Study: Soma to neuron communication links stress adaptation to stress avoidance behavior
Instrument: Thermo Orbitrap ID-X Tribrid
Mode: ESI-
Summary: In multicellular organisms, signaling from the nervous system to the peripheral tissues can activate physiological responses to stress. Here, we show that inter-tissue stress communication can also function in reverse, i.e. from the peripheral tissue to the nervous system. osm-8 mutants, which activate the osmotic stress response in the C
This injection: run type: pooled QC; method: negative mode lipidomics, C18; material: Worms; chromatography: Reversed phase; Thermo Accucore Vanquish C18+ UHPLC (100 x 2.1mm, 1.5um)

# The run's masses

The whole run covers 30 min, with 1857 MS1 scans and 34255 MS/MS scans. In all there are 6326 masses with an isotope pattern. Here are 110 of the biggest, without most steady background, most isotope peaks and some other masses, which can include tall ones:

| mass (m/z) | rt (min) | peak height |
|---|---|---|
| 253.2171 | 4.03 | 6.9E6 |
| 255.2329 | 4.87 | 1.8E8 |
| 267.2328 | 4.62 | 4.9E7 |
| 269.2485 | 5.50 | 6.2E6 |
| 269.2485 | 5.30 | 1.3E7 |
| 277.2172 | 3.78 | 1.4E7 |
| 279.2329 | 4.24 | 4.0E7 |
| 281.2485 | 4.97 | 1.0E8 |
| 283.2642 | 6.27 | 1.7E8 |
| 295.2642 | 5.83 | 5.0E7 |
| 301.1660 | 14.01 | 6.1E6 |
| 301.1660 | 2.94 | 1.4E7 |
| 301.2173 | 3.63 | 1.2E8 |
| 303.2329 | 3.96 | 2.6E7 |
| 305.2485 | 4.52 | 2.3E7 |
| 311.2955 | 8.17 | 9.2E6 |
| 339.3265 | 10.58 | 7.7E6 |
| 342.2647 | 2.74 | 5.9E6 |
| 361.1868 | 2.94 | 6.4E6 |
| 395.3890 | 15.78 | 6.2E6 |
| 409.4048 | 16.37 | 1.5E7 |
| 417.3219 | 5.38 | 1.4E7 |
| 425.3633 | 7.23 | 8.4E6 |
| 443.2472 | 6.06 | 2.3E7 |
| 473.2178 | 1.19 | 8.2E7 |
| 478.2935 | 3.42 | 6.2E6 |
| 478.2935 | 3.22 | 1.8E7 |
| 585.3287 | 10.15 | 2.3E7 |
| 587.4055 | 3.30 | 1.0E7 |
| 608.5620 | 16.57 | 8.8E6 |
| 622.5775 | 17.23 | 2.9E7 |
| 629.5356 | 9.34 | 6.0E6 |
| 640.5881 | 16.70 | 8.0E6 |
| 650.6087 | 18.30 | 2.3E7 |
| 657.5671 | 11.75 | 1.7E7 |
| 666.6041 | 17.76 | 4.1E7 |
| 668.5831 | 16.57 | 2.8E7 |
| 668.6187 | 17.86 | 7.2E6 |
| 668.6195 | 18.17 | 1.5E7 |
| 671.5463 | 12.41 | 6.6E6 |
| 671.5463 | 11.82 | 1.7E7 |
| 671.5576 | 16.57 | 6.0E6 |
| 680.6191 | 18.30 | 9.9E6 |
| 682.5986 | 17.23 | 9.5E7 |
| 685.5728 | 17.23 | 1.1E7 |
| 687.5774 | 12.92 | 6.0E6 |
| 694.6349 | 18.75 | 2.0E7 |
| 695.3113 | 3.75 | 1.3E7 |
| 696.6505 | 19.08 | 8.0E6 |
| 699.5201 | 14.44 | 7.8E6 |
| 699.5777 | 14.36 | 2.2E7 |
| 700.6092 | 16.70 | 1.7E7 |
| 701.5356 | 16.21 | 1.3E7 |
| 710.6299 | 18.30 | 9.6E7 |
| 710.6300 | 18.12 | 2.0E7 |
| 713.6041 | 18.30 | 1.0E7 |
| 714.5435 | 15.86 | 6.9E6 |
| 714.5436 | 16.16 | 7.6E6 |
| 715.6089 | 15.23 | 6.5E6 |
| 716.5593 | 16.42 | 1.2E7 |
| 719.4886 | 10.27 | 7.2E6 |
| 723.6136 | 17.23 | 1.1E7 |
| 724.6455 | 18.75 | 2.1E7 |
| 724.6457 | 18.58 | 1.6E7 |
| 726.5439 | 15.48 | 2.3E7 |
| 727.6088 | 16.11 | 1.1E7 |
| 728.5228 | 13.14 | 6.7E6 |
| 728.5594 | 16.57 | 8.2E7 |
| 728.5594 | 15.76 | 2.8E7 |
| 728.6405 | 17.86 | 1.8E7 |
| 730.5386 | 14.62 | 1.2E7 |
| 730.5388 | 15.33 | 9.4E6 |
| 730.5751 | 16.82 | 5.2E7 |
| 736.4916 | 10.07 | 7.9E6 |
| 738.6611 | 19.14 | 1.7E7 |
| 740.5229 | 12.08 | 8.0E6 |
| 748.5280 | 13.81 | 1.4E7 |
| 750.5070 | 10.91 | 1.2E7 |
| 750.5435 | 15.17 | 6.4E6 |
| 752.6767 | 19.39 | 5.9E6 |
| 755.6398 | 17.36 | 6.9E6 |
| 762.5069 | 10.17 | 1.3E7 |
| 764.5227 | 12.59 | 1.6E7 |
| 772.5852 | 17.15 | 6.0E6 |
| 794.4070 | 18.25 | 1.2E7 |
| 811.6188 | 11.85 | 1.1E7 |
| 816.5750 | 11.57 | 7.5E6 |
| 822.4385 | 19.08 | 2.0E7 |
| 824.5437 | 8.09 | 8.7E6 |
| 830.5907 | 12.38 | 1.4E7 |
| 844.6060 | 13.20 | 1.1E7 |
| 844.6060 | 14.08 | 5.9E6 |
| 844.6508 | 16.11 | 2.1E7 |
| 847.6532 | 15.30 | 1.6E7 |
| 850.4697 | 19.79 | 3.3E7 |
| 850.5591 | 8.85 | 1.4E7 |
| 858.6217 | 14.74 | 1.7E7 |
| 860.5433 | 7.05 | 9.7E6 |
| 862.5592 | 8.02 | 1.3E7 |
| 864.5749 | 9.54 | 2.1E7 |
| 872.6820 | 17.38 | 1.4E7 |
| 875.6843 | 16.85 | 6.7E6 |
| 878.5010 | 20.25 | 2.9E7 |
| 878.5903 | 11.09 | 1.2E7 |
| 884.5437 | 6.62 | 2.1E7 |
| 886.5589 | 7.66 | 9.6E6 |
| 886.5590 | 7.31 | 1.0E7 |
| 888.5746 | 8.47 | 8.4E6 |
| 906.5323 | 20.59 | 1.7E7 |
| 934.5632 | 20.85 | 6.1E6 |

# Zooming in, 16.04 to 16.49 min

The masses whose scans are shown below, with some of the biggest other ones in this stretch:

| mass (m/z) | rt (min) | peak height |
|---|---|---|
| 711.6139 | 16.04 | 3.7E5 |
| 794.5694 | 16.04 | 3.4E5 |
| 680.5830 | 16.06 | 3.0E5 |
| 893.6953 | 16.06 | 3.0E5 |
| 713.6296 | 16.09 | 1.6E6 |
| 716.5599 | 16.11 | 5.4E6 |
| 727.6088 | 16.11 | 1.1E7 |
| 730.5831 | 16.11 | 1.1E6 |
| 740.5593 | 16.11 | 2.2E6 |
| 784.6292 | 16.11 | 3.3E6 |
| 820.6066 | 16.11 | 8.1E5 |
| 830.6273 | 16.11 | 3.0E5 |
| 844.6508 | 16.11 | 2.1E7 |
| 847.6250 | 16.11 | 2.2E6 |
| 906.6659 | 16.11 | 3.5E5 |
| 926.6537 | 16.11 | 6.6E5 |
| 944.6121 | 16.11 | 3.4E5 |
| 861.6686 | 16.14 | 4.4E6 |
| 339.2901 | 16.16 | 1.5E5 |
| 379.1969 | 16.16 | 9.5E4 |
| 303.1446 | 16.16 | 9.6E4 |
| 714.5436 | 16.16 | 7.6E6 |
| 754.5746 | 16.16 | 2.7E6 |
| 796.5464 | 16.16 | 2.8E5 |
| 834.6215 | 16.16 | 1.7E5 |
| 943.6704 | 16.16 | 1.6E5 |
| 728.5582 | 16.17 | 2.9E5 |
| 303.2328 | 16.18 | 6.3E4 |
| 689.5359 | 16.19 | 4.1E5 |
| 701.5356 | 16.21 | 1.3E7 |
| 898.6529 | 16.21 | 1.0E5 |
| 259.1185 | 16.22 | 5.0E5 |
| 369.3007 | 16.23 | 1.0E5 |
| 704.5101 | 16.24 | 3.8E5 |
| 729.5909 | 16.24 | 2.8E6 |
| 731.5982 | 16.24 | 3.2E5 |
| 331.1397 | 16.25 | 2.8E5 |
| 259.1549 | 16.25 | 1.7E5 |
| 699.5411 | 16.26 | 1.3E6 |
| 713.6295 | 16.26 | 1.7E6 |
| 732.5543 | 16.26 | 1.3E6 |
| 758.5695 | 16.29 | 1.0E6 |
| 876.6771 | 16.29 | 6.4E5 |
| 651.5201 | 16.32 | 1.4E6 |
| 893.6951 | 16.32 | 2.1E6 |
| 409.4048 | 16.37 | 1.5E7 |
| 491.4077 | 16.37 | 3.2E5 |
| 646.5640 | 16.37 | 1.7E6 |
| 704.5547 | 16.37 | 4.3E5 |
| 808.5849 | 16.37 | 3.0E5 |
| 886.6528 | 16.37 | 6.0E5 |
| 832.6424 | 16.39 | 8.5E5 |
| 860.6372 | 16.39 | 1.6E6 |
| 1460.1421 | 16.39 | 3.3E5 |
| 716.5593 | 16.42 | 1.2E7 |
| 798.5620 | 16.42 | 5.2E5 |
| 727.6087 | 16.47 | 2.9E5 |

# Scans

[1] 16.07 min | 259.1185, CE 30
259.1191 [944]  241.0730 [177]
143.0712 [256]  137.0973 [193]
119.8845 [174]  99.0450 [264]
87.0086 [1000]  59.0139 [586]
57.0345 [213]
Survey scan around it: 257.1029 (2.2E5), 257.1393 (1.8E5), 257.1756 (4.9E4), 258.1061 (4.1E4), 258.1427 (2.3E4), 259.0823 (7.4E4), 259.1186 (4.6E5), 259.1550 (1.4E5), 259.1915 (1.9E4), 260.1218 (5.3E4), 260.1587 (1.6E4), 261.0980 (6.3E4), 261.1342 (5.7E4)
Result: Ion formula C12H19O6-; adduct and structure open. Estimated probability 1.00.
Fragment ions:
  m/z 57.0345 C3H5O-
  m/z 59.0139 C2H3O2-
  m/z 87.0086 C3H3O3-
  m/z 99.0450 C5H7O2-
  m/z 137.0973 C9H13O-
  m/z 143.0712 C7H11O3-
  m/z 259.1191 precursor

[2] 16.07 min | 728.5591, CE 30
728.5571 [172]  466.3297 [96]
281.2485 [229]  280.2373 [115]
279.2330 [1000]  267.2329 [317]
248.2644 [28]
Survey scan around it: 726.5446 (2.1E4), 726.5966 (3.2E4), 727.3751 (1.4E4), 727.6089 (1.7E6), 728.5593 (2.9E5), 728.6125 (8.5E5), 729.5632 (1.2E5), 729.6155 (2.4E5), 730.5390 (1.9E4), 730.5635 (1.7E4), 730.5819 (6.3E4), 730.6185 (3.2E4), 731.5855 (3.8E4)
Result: Likely formula C41H80NO7P ([M-H]-, ion C41H79NO7P-). Estimated probability 0.98. Class: Glycerophospholipids.
Fragment ions:
  m/z 267.2329 C17H31O2-
  m/z 279.2330 C18H31O2-
  m/z 281.2485 C18H33O2-
  m/z 466.3297 C23H49NO6P-
  m/z 728.5571 precursor

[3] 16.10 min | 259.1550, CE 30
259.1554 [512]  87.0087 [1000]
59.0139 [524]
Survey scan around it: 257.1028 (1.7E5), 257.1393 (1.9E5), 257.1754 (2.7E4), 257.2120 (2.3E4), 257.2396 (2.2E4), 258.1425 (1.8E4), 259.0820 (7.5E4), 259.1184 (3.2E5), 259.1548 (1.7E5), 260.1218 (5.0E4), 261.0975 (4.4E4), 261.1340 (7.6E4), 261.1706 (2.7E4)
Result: Ion formula C13H23O5-; adduct and structure open. Estimated probability 0.99.
Fragment ions:
  m/z 59.0139 C2H3O2-
  m/z 87.0087 C3H3O3-
  m/z 259.1554 precursor

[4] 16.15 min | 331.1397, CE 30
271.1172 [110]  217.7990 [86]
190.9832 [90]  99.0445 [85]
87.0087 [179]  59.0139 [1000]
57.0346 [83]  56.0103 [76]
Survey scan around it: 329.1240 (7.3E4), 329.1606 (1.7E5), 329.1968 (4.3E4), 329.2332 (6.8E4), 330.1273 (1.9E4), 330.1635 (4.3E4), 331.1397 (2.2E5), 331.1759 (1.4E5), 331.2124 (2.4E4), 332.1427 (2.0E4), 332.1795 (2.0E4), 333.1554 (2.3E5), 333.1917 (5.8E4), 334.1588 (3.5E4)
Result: Ion formula C15H23O8-; adduct and structure open. Estimated probability 0.99.
Fragment ions:
  m/z 57.0346 C3H5O-
  m/z 59.0139 C2H3O2-
  m/z 87.0087 C3H3O3-
  m/z 99.0445 C5H7O2-
  m/z 190.9832 C5H3O8-

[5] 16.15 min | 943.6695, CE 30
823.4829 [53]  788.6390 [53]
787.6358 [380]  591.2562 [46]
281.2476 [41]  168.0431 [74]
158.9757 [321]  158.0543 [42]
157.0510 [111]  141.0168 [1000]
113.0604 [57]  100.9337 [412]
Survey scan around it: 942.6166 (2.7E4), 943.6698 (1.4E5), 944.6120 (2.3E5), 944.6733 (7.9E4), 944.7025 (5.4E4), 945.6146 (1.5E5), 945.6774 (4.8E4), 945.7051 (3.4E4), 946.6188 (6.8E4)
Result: Formula: undetermined. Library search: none.

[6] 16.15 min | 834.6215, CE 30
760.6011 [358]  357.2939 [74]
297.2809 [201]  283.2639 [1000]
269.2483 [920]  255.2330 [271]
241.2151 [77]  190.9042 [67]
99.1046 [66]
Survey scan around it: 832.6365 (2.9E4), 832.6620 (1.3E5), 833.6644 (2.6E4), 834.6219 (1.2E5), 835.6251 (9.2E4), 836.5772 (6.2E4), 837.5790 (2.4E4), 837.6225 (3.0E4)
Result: Ion formula C45H89NO10P-; adduct and structure open. Estimated probability 0.91. Class: Glycerophospholipids.
Fragment ions:
  m/z 255.2330 C16H31O2-
  m/z 269.2483 C17H33O2-
  m/z 283.2639 C18H35O2-
  m/z 297.2809 C19H37O2-

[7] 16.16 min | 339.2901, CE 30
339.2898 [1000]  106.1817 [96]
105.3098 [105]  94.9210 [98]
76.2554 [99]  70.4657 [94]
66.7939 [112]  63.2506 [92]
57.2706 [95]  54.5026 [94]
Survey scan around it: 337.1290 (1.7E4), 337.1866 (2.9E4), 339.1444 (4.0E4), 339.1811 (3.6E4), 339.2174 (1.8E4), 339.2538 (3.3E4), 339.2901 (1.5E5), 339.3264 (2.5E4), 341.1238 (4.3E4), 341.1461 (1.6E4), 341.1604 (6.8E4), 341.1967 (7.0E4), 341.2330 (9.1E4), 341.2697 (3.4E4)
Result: Ion formula probably C21H39O3-. This scan alone may not settle the call.

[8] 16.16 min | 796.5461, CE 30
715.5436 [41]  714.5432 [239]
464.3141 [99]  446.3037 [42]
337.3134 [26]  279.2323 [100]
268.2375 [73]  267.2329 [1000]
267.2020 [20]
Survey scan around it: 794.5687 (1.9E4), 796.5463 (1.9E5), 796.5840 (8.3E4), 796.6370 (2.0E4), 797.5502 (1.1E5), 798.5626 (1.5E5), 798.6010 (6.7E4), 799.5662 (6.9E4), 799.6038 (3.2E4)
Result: Ion formula probably C42H80NNaO9P-. This ion alone may not settle the call. Estimated probability 0.50.
Fragment ions:
  m/z 267.2329 C17H31O2-
  m/z 279.2323 C18H31O2-
  m/z 446.3037 C23H45NO5P-
  m/z 464.3141 C23H47NO6P-

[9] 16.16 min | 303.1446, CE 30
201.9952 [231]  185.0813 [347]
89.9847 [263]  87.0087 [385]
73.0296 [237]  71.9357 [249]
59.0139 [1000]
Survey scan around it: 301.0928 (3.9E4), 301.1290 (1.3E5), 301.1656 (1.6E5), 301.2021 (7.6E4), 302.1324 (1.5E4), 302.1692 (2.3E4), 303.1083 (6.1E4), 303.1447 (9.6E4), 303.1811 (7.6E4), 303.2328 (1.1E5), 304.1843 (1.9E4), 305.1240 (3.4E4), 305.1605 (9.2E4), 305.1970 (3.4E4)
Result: Ion formula probably C14H23O7-. Estimated probability 0.62. The spectrum may be mixed.
Fragment ions:
  m/z 59.0139 C2H3O2-
  m/z 73.0296 C3H5O2-
  m/z 87.0087 C3H3O3-
  m/z 185.0813 C9H13O4-

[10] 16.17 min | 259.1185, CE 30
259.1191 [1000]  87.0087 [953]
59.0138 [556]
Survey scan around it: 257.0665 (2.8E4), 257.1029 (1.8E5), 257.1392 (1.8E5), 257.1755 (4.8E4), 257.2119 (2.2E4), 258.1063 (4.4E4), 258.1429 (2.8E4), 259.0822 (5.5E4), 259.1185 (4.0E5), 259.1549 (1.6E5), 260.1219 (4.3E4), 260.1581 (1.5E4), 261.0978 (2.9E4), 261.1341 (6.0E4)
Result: Ion formula C12H19O6-; adduct and structure open. Estimated probability 0.98.
Fragment ions:
  m/z 59.0138 C2H3O2-
  m/z 87.0087 C3H3O3-
  m/z 259.1191 precursor

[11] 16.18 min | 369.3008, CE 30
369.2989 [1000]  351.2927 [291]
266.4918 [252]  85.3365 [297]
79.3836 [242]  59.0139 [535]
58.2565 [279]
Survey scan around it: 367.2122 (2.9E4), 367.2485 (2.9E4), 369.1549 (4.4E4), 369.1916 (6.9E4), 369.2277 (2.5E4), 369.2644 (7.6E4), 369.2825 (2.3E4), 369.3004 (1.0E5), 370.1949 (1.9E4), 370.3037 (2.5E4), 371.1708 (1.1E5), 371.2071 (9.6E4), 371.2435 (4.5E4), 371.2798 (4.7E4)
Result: Ion formula C22H41O4-; adduct and structure open. The spectrum may be mixed.

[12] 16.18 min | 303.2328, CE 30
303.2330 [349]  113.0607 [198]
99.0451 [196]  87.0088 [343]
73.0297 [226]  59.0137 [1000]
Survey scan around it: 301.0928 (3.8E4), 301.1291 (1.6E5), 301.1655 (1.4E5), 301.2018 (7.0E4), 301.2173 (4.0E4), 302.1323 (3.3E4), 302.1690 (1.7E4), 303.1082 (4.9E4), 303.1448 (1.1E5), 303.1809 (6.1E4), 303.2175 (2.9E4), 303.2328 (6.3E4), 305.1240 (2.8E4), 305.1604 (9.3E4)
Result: Ion formula probably C20H31O2-. Possibly formed in the source. Estimated probability 0.79. The spectrum may be mixed.
Fragment ions:
  m/z 59.0137 C2H3O2-
  m/z 73.0297 C3H5O2-
  m/z 99.0451 C5H7O2-
  m/z 113.0607 C6H9O2-
  m/z 303.2330 precursor

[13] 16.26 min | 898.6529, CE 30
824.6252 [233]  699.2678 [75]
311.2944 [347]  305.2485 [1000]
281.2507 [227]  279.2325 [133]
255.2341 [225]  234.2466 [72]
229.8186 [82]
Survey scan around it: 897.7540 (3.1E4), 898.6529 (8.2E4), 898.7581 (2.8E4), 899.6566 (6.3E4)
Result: A weak lead: PC 40:3, C48H90NO8P, [M+CH3COO]-. Estimated probability 0.57.
Fragment ions:
  m/z 279.2325 C18H31O2-
  m/z 305.2485 C20H33O2-

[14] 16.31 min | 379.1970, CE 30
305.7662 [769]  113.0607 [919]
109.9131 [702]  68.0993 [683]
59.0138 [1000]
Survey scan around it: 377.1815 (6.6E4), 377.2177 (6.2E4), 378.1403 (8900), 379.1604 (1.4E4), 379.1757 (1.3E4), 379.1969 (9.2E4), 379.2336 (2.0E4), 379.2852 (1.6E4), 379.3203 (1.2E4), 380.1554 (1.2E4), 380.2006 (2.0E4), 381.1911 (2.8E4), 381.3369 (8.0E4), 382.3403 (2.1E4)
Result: Ion formula probably C17H31O9-. This scan alone may not settle the call. Much of the strong signal is not assigned to this ion.

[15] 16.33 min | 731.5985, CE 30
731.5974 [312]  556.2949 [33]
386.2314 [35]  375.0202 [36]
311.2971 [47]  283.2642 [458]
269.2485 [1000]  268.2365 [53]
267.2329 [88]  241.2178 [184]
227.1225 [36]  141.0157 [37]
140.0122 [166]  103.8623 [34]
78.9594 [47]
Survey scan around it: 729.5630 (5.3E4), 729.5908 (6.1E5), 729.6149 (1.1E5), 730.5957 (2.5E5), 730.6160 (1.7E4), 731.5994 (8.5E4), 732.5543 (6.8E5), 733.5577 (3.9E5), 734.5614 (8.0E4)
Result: A weak lead: PE-Cer 39:1;O2, C41H83N2O6P, [M-H]-. What was isolated is the M+2 isotope of that ion. Estimated probability 0.59.

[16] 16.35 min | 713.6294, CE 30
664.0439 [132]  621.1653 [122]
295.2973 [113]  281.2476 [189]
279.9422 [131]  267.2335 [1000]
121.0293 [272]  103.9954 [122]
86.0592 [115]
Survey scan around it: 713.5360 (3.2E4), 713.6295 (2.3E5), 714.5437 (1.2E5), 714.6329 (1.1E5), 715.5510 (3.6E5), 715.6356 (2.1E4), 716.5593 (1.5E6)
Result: Ranked ion formulas (unconfirmed): C43H85O7-, score 0.72. Assuming C43H85O7-: assigned product ions: 281.2476 C18H33O2-, 267.2335 C17H31O2-, 121.0293 C7H5O2-. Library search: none.

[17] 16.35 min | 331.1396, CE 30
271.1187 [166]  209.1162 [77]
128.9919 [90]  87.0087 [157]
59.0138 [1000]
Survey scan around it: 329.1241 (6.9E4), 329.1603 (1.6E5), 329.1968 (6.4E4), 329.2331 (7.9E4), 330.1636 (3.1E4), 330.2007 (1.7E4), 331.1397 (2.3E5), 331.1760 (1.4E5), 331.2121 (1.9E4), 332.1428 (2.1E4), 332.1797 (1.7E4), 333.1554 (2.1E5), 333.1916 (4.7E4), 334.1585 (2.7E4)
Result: Ion formula C15H23O8-; adduct and structure open. Estimated probability 0.99.
Fragment ions:
  m/z 59.0138 C2H3O2-
  m/z 87.0087 C3H3O3-
  m/z 271.1187 C13H19O6- (C2H4O2 lost)

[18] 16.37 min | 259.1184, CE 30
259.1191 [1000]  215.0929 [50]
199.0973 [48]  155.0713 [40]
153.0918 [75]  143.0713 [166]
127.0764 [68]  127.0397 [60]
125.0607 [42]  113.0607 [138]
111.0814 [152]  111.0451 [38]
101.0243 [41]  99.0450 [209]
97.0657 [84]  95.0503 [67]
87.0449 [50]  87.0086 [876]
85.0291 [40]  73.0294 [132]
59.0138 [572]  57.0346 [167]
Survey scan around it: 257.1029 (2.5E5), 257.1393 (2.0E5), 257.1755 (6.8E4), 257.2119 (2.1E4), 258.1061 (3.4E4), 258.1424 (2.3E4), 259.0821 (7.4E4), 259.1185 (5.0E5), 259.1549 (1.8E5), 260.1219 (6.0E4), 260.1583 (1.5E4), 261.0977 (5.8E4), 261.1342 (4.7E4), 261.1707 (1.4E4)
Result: Ion formula C12H19O6-; adduct and structure open. Estimated probability 1.00.
Fragment ions:
  m/z 57.0346 C3H5O-
  m/z 59.0138 C2H3O2-
  m/z 73.0294 C3H5O2-
  m/z 85.0291 C4H5O2-
  m/z 87.0086 C3H3O3-
  m/z 87.0449 C4H7O2-
  m/z 95.0503 C6H7O-
  m/z 97.0657 C6H9O-
  m/z 99.0450 C5H7O2-
  m/z 101.0243 C4H5O3-
  m/z 111.0451 C6H7O2-
  m/z 111.0814 C7H11O-
  m/z 113.0607 C6H9O2-
  m/z 125.0607 C7H9O2-
  m/z 127.0397 C6H7O3-
  m/z 127.0764 C7H11O2-
  m/z 143.0713 C7H11O3-
  m/z 153.0918 C9H13O2-
  m/z 155.0713 C8H11O3-
  m/z 199.0973 C10H15O4- (C2H4O2 lost)
  m/z 215.0929 C10H15O5- (C2H4O lost)
  m/z 259.1191 precursor

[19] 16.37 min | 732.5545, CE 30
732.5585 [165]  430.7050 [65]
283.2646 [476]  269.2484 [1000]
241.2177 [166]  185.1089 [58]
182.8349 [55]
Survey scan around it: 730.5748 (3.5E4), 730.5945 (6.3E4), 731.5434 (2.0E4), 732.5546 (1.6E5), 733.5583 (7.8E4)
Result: Likely formula C40H80NO8P ([M-H]-, ion C40H79NO8P-). Estimated probability 0.98. Class: Glycerophospholipids.
Fragment ions:
  m/z 241.2177 C15H29O2-
  m/z 269.2484 C17H33O2-
  m/z 283.2646 C18H35O2-
  m/z 732.5585 precursor

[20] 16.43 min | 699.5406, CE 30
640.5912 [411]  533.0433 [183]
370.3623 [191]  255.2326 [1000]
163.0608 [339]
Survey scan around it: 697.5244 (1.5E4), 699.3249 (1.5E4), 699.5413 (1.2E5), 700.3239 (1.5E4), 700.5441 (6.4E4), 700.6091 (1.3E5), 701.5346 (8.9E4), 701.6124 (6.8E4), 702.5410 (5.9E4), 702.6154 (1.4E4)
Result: Ion formula probably C40H75O9-. This scan alone may not settle the call. Estimated probability 0.71.
Fragment ions:
  m/z 163.0608 C6H11O5-
  m/z 255.2326 C16H31O2-

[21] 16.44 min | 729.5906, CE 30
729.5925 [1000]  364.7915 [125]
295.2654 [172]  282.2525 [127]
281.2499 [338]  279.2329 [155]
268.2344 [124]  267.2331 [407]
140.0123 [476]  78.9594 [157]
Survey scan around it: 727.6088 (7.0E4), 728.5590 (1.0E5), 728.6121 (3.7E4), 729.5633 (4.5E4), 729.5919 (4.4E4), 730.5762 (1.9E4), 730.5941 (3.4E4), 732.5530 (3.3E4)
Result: Likely the lipid PE-Cer 39:1;O2 (C41H83N2O6P, [M-H]-). This scan alone may not settle the call. Estimated probability 0.89. The spectrum may be mixed.
Fragment ions:
  m/z 78.9594 O3P-
  m/z 140.0123 C2H7NO4P-
  m/z 267.2331 C17H31O2-
  m/z 279.2329 C18H31O2-
  m/z 729.5925 precursor

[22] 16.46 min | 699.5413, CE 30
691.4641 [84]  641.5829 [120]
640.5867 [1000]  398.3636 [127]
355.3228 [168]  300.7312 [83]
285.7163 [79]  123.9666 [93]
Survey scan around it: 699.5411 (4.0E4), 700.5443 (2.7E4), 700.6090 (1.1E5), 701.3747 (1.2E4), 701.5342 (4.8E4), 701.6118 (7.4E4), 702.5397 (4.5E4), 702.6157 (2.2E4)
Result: Ion formula probably C40H75O9-. This scan alone may not settle the call. Much of the strong signal is not assigned to this ion.

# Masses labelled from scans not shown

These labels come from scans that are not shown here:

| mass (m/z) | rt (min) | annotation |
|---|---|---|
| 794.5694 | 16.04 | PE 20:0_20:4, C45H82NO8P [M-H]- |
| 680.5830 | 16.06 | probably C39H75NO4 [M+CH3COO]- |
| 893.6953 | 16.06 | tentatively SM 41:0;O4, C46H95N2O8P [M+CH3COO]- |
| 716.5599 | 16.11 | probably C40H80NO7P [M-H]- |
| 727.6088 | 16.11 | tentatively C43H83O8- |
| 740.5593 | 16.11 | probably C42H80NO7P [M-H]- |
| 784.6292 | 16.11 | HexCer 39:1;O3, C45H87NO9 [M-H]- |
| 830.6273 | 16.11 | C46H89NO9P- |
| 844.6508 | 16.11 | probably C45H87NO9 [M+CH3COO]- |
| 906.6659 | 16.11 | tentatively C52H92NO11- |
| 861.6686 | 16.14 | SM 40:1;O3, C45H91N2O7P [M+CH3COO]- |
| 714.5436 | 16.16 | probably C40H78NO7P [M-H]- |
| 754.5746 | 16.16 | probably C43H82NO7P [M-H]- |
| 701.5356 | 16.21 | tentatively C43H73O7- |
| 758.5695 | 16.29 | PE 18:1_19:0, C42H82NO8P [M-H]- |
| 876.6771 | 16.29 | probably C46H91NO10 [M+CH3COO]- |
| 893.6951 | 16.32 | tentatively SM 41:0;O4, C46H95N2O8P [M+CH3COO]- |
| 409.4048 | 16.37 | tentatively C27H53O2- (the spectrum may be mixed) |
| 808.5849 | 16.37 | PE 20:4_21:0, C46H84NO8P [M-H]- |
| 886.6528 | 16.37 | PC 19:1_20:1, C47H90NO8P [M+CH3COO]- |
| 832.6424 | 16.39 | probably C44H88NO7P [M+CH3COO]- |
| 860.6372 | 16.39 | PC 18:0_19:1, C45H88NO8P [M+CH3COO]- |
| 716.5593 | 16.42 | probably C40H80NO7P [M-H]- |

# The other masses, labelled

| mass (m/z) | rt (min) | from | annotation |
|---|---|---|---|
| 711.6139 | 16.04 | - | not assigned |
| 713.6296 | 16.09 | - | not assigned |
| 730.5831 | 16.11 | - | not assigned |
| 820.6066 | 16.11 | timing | probably [M+Cl]- of the molecule that gives 784.6292 (HexCer 39:1;O3) |
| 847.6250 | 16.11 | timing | probably [M+NO3]- of the molecule that gives 784.6292 (HexCer 39:1;O3) |
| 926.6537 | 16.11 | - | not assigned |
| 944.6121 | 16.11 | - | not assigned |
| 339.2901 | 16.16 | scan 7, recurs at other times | tentatively C21H39O3- (perhaps background, or a peak's tail) |
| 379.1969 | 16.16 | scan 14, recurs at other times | tentatively C17H31O9- (the spectrum may be mixed) (perhaps background, or a peak's tail) |
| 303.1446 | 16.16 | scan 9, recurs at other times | tentatively C14H23O7- (the spectrum may be mixed) (perhaps background, or a peak's tail) |
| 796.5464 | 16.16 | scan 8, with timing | probably [M-H+CH3COONa]- of the molecule that gives 714.5436 (C40H78NO7P) |
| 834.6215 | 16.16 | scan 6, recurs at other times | C45H89NO10P- (perhaps background, or a peak's tail) |
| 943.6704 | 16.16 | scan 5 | not assigned |
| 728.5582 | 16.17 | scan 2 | probably C41H80NO7P [M-H]- |
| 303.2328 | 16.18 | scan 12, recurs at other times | tentatively C20H31O2- (the spectrum may be mixed) (perhaps background, or a peak's tail) |
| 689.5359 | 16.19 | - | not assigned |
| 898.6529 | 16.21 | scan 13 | tentatively PC 40:3, C48H90NO8P [M+CH3COO]- |
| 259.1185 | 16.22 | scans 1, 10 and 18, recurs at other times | C12H19O6- (perhaps background, or a peak's tail) |
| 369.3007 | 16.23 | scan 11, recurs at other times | probably C22H41O4- (the spectrum may be mixed) (perhaps background, or a peak's tail) |
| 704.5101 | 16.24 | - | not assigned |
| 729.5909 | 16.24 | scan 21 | likely PE-Cer 39:1;O2, C41H83N2O6P [M-H]- (the spectrum may be mixed) |
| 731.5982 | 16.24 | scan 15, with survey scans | probably an isotope peak of 729.5909 |
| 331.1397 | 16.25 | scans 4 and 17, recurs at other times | C15H23O8- (perhaps background, or a peak's tail) |
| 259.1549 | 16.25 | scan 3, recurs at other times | C13H23O5- (perhaps background, or a peak's tail) |
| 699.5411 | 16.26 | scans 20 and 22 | tentatively C40H75O9- |
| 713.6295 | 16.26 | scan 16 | not assigned |
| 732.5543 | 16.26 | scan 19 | probably C40H80NO8P [M-H]- |
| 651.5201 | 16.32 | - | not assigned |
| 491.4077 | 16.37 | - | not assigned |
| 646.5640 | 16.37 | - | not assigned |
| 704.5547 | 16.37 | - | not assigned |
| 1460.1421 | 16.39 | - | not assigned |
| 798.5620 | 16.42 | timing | probably [M-H+CH3COONa]- of the molecule that gives 716.5593 (C40H80NO7P) |
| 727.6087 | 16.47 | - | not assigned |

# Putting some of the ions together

- At 16.11 min, 3 masses probably come from one molecule, HexCer 39:1;O3 (C45H87NO9): 784.6292 [M-H]-, 820.6066 [M+Cl]- and 847.6250 [M+NO3]-.
- At 16.16 min, 2 masses probably come from one molecule, C40H78NO7P: 714.5436 [M-H]- and 796.5464 [M-H+CH3COONa]-.
- At 16.42 min, 2 masses probably come from one molecule, C40H80NO7P: 716.5593 [M-H]- and 798.5620 [M-H+CH3COONa]-.